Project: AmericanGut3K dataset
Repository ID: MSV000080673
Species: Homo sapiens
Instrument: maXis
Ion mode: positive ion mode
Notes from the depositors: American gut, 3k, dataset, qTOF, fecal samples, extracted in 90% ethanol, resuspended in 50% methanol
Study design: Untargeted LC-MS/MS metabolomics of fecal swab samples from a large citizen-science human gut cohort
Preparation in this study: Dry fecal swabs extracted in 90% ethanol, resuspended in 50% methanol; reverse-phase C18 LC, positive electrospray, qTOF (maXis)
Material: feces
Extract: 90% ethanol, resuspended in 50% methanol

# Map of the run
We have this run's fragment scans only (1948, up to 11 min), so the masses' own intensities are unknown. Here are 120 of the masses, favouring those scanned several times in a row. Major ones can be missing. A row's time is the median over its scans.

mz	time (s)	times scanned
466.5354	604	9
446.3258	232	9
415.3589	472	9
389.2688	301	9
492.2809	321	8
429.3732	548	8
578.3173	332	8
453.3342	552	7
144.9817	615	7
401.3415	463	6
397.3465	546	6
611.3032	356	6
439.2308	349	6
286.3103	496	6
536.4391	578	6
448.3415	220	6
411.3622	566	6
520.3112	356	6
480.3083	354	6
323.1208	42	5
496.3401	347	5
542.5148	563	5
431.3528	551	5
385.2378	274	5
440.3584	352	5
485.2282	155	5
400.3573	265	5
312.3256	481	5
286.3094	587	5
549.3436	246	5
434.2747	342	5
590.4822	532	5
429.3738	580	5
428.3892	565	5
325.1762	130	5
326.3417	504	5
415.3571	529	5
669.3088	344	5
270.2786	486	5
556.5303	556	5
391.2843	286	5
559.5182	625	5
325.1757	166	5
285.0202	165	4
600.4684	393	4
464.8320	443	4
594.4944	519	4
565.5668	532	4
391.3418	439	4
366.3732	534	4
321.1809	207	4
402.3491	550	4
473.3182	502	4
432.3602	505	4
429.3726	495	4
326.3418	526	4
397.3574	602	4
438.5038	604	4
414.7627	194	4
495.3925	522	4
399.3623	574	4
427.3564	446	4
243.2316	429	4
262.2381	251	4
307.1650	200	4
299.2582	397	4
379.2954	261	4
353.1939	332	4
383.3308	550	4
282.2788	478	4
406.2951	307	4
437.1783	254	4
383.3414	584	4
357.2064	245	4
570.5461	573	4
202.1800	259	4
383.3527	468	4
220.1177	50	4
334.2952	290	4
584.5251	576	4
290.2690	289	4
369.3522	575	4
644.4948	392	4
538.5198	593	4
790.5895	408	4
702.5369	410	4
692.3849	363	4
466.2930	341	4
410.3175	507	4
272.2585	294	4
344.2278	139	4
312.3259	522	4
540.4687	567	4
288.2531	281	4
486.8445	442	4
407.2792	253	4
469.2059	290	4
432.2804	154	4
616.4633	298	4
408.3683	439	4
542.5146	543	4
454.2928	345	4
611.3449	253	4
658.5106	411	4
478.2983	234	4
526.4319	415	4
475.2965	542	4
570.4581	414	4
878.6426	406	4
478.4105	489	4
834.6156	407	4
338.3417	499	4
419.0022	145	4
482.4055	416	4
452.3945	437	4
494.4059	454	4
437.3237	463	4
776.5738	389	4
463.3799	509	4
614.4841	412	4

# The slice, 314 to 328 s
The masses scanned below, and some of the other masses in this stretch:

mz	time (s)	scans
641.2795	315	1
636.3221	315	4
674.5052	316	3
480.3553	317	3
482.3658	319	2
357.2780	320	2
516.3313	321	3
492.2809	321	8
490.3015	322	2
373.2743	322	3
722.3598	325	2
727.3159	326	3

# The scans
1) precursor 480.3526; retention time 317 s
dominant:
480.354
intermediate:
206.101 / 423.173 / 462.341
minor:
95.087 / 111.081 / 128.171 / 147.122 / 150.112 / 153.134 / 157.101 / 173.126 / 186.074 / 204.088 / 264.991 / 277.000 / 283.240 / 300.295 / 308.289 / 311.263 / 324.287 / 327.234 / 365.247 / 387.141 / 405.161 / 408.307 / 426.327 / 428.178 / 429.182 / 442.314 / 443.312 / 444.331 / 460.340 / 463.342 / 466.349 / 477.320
Tentative composition C24H50NO8+.

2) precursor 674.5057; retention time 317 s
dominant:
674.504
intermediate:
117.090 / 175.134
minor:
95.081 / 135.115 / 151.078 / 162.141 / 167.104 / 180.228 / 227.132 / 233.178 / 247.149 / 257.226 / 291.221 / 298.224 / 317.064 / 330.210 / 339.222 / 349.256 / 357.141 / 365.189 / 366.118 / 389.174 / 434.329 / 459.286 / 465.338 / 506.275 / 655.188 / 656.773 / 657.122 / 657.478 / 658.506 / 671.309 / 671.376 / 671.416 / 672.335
Ion formula C33H72NO12+; adduct and structure open. A better scan would help confirm this.

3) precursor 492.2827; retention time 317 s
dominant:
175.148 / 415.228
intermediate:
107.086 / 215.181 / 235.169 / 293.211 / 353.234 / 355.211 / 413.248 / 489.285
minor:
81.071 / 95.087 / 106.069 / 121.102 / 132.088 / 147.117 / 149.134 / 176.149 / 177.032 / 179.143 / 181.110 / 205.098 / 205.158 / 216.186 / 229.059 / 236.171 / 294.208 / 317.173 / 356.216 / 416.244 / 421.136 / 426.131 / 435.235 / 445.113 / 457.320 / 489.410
Ion C23H42NO10+, likely [M+NH4]+ of C23H38O10; structure open. A better scan would help confirm this. Estimated probability 0.85.
Fragment ions:
355.211 C19H31O6+
353.234 C20H33O5+
293.211 C18H29O3+
235.169 C15H23O2+
229.059 C9H11NO6+•
205.158 C14H21O+
179.143 C12H19O+
175.148 C13H19+
147.117 C11H15+
121.102 C9H13+
107.086 C8H11+

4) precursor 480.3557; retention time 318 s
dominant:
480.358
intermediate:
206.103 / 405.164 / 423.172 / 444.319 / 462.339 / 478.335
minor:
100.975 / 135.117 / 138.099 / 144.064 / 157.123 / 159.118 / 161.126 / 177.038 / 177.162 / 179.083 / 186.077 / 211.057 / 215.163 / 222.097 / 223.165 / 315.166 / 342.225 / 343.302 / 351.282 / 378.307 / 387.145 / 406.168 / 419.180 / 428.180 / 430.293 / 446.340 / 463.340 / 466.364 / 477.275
Fragments with one fitting formula: 157.123 C9H17O2+, 135.117 C10H15+. Formula: undetermined. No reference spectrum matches.

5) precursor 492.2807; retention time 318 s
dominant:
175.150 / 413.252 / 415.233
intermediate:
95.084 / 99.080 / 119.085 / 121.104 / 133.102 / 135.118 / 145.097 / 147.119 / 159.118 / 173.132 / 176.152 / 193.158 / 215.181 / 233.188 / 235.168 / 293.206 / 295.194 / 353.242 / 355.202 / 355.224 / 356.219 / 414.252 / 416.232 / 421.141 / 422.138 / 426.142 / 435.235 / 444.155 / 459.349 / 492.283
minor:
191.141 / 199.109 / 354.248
Tentative composition C23H42NO10+. A better scan would help confirm this.

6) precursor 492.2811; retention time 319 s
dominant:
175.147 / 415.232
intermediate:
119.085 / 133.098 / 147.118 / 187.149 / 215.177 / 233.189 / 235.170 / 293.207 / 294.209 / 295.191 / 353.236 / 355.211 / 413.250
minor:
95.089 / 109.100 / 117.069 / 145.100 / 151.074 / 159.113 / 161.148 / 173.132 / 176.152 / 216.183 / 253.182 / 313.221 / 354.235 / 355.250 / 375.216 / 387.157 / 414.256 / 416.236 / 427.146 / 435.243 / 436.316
Tentative composition C23H42NO10+. A better scan would help confirm this. Estimated probability 0.78.
Fragment ions:
415.232 C21H35O8+
375.216 C22H31O5+
355.211 C19H31O6+
295.191 C17H27O4+
235.170 C15H23O2+
233.189 C16H25O+
187.149 C14H19+
175.147 C13H19+
173.132 C13H17+
145.100 C11H13+
119.085 C9H11+
117.069 C9H9+
109.100 C8H13+

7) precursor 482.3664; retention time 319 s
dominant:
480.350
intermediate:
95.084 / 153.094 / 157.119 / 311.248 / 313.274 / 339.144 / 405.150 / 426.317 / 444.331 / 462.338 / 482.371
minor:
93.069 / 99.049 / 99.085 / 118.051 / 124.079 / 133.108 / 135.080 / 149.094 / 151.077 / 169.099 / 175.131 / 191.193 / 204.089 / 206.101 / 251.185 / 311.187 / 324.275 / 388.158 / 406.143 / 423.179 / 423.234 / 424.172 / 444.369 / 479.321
Tentative composition C24H52NO8+. A better scan would help confirm this.

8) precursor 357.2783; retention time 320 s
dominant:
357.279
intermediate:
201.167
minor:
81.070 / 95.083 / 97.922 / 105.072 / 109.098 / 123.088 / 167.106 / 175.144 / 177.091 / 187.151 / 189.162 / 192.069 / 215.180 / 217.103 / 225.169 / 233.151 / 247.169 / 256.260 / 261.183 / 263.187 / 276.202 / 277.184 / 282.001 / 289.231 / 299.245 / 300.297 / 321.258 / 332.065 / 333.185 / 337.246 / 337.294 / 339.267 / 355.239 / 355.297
Tentative composition C24H37O2+.

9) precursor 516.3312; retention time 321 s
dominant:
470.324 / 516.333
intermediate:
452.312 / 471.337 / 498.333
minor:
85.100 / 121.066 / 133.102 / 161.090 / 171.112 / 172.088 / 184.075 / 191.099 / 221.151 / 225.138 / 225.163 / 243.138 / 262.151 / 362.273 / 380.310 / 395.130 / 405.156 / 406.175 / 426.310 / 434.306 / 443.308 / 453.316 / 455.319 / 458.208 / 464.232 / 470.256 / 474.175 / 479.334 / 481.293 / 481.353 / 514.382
Tentative composition C30H46NO6+. Estimated probability 0.84.
Fragment ions:
516.333 C30H46NO6+ (precursor)
481.293 C30H41O5+
470.324 C29H44NO4+
452.312 C26H44O6+•
434.306 C29H40NO2+
243.138 C16H19O2+
225.163 C17H21+
184.075 C12H10NO+
133.102 C10H13+

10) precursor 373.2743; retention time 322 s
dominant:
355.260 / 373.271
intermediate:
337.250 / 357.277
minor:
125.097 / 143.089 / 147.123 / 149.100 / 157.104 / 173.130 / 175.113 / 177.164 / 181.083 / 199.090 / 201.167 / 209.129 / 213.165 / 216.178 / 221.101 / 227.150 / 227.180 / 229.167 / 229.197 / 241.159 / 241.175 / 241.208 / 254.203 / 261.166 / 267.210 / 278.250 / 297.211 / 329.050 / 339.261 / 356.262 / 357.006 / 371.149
Ion formula C24H37O3+; adduct and structure open. Estimated probability 0.99.
Fragment ions:
373.271 C24H37O3+ (precursor)
355.260 C24H35O2+
267.210 C20H27+
241.159 C17H21O+
227.180 C17H23+
213.165 C16H21+
177.164 C13H21+

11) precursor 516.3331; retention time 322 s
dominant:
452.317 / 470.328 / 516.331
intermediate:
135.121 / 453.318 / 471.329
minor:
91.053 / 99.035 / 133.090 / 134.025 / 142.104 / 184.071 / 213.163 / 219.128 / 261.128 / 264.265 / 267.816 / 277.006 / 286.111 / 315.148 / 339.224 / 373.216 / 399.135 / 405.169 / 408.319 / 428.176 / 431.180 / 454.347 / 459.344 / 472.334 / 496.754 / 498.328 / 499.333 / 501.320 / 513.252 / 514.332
Tentative composition C30H46NO6+.

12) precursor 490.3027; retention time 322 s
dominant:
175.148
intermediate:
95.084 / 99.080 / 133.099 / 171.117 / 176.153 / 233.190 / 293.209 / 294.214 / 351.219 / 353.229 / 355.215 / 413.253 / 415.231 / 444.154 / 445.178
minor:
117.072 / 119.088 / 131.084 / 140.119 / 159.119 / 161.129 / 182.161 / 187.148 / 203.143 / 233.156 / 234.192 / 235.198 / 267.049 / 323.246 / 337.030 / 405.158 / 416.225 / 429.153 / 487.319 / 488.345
Tentative composition C24H44NO9+. A better scan would help confirm this. Estimated probability 0.72.
Fragment ions:
416.225 C20H34NO8+
415.231 C21H35O8+
413.253 C22H37O7+
355.215 C22H29NO3+•
353.229 C20H33O5+
323.246 C19H33NO3+•
293.209 C18H29O3+
267.049 C12H11O7+
233.190 C16H25O+
203.143 C14H19O+
187.148 C14H19+
175.148 C13H19+
171.117 C13H15+
99.080 C6H11O+
95.084 C7H11+

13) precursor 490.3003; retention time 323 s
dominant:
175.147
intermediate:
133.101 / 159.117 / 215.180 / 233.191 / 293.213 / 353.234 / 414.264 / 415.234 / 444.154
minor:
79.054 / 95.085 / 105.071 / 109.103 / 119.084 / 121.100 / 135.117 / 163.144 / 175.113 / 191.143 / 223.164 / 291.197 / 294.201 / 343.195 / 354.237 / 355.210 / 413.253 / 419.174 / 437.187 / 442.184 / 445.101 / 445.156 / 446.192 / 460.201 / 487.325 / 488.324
Ion formula C24H44NO9+; adduct and structure open. Estimated probability 0.96.
Fragment ions:
415.234 C21H35O8+
413.253 C22H37O7+
355.210 C19H31O6+
353.234 C23H31NO2+•
343.195 C14H31O9+
293.213 C21H27N+•
215.180 C16H23+
191.143 C13H19O+
175.147 C13H19+
159.117 C12H15+
135.117 C10H15+
133.101 C10H13+
119.084 C9H11+
95.085 C7H11+
79.054 C6H7+

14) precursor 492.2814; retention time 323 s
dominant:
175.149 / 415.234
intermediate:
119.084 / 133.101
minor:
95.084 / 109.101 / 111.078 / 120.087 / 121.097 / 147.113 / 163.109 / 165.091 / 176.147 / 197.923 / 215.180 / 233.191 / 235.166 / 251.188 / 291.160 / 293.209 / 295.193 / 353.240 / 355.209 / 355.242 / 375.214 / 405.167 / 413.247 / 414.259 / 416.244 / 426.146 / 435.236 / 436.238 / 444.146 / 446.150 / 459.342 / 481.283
Ion formula C23H42NO10+; adduct and structure open. A better scan would help confirm this.

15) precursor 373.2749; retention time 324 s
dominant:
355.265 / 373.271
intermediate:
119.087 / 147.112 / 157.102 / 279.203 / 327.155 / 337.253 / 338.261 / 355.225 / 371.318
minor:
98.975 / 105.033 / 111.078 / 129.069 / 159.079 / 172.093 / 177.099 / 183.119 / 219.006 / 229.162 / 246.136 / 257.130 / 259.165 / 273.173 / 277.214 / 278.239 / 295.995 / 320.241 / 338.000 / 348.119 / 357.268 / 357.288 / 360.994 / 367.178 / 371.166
Tentative composition C24H37O3+.

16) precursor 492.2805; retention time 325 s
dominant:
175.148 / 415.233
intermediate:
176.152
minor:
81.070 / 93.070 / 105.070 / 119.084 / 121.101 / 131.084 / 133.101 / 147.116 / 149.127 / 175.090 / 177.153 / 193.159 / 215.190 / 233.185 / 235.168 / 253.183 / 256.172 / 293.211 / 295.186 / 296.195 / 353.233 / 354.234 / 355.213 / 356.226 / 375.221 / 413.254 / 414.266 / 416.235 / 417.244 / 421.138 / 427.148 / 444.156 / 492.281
Ion C23H42NO10+, likely [M+NH4]+ of C23H38O10; structure open. Estimated probability 0.86. Class: Carboxylic acids and derivatives.
Chance of each structure for C23H38O10 [M+NH4]+:
(4,6,7,9-tetraacetyloxy-5-propyldecan-2-yl) acetate, CCCC(C(CC(C)OC(C)=O)OC(C)=O)C(OC(C)=O)C(CC(C)OC(C)=O)OC(C)=O: 0.09
CCCC(CC(CC(CC(CC(C)OC(C)=O)OC(C)=O)OC(C)=O)OC(C)=O)OC(C)=O (in silico): 0.05
something else: 0.86
Fragment ions:
492.281 C23H42NO10+ (precursor)
415.233 C21H35O8+
413.254 C22H37O7+
235.168 C15H23O2+
193.159 C13H21O+
175.148 C13H19+
147.116 C11H15+
133.101 C10H13+
119.084 C9H11+
105.070 C8H9+

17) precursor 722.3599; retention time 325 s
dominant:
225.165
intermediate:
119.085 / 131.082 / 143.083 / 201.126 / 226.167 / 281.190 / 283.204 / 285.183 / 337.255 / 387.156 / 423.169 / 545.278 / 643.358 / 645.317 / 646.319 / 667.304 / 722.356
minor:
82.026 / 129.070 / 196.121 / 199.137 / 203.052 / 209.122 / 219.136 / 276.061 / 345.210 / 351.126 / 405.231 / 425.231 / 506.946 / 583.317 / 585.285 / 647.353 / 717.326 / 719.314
Tentative composition C33H56NO16+. Estimated probability 0.58.
Fragment ions:
722.356 C33H56NO16+ (precursor)
667.304 C29H49NO16+•
647.353 C31H53NO13+•
646.319 C31H50O14+•
643.358 C32H53NO12+•
545.278 C23H45O14+
423.169 C14H31O14+
387.156 C25H23O4+
351.126 C24H17NO2+•
345.210 C24H27NO+•
285.183 C19H25O2+
283.204 C20H27O+
281.190 C20H25O+
276.061 C14H12O6+•
201.126 C14H17O+
129.070 C10H9+
119.085 C9H11+

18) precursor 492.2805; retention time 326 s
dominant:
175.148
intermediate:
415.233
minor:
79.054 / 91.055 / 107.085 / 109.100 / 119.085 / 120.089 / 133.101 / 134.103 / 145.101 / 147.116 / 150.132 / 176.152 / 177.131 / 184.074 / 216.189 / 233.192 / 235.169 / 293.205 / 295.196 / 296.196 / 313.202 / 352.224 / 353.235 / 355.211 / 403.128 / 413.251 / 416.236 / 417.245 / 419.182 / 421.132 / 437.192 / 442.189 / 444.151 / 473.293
Ion C23H42NO10+, likely [M+NH4]+ of C23H38O10; structure open. Estimated probability 0.86. Class: Carboxylic acids and derivatives.
Chance of each structure for C23H38O10 [M+NH4]+:
(4,6,7,9-tetraacetyloxy-5-propyldecan-2-yl) acetate, CCCC(C(CC(C)OC(C)=O)OC(C)=O)C(OC(C)=O)C(CC(C)OC(C)=O)OC(C)=O: 0.09
CCCC(CC(CC(CC(CC(C)OC(C)=O)OC(C)=O)OC(C)=O)OC(C)=O)OC(C)=O (in silico): 0.05
something else: 0.86
Fragment ions:
415.233 C21H35O8+
413.251 C22H37O7+
355.211 C19H31O6+
235.169 C15H23O2+
175.148 C13H19+
133.101 C10H13+
119.085 C9H11+

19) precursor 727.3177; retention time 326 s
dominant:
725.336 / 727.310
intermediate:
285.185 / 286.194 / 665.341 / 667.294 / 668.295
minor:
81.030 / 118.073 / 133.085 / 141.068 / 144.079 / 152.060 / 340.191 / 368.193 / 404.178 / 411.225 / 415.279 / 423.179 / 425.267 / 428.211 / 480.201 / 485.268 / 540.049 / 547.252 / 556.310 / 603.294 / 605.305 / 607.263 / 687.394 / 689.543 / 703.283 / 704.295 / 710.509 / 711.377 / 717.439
Losses from the precursor: C2H4O2 to 667.294, C6H12O6 to 547.252. Formula: undetermined. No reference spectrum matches.

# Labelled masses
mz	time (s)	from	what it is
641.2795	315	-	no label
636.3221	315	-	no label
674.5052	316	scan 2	probably C33H72NO12+
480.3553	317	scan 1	tentatively C24H50NO8+
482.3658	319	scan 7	tentatively C24H52NO8+
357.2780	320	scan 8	tentatively C24H37O2+
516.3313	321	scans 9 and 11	tentatively C30H46NO6+
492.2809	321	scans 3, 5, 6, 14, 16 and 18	probably C23H38O10 [M+NH4]+
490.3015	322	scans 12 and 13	tentatively C24H44NO9+
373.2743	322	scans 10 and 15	C24H37O3+
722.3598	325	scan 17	tentatively C33H56NO16+
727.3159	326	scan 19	no label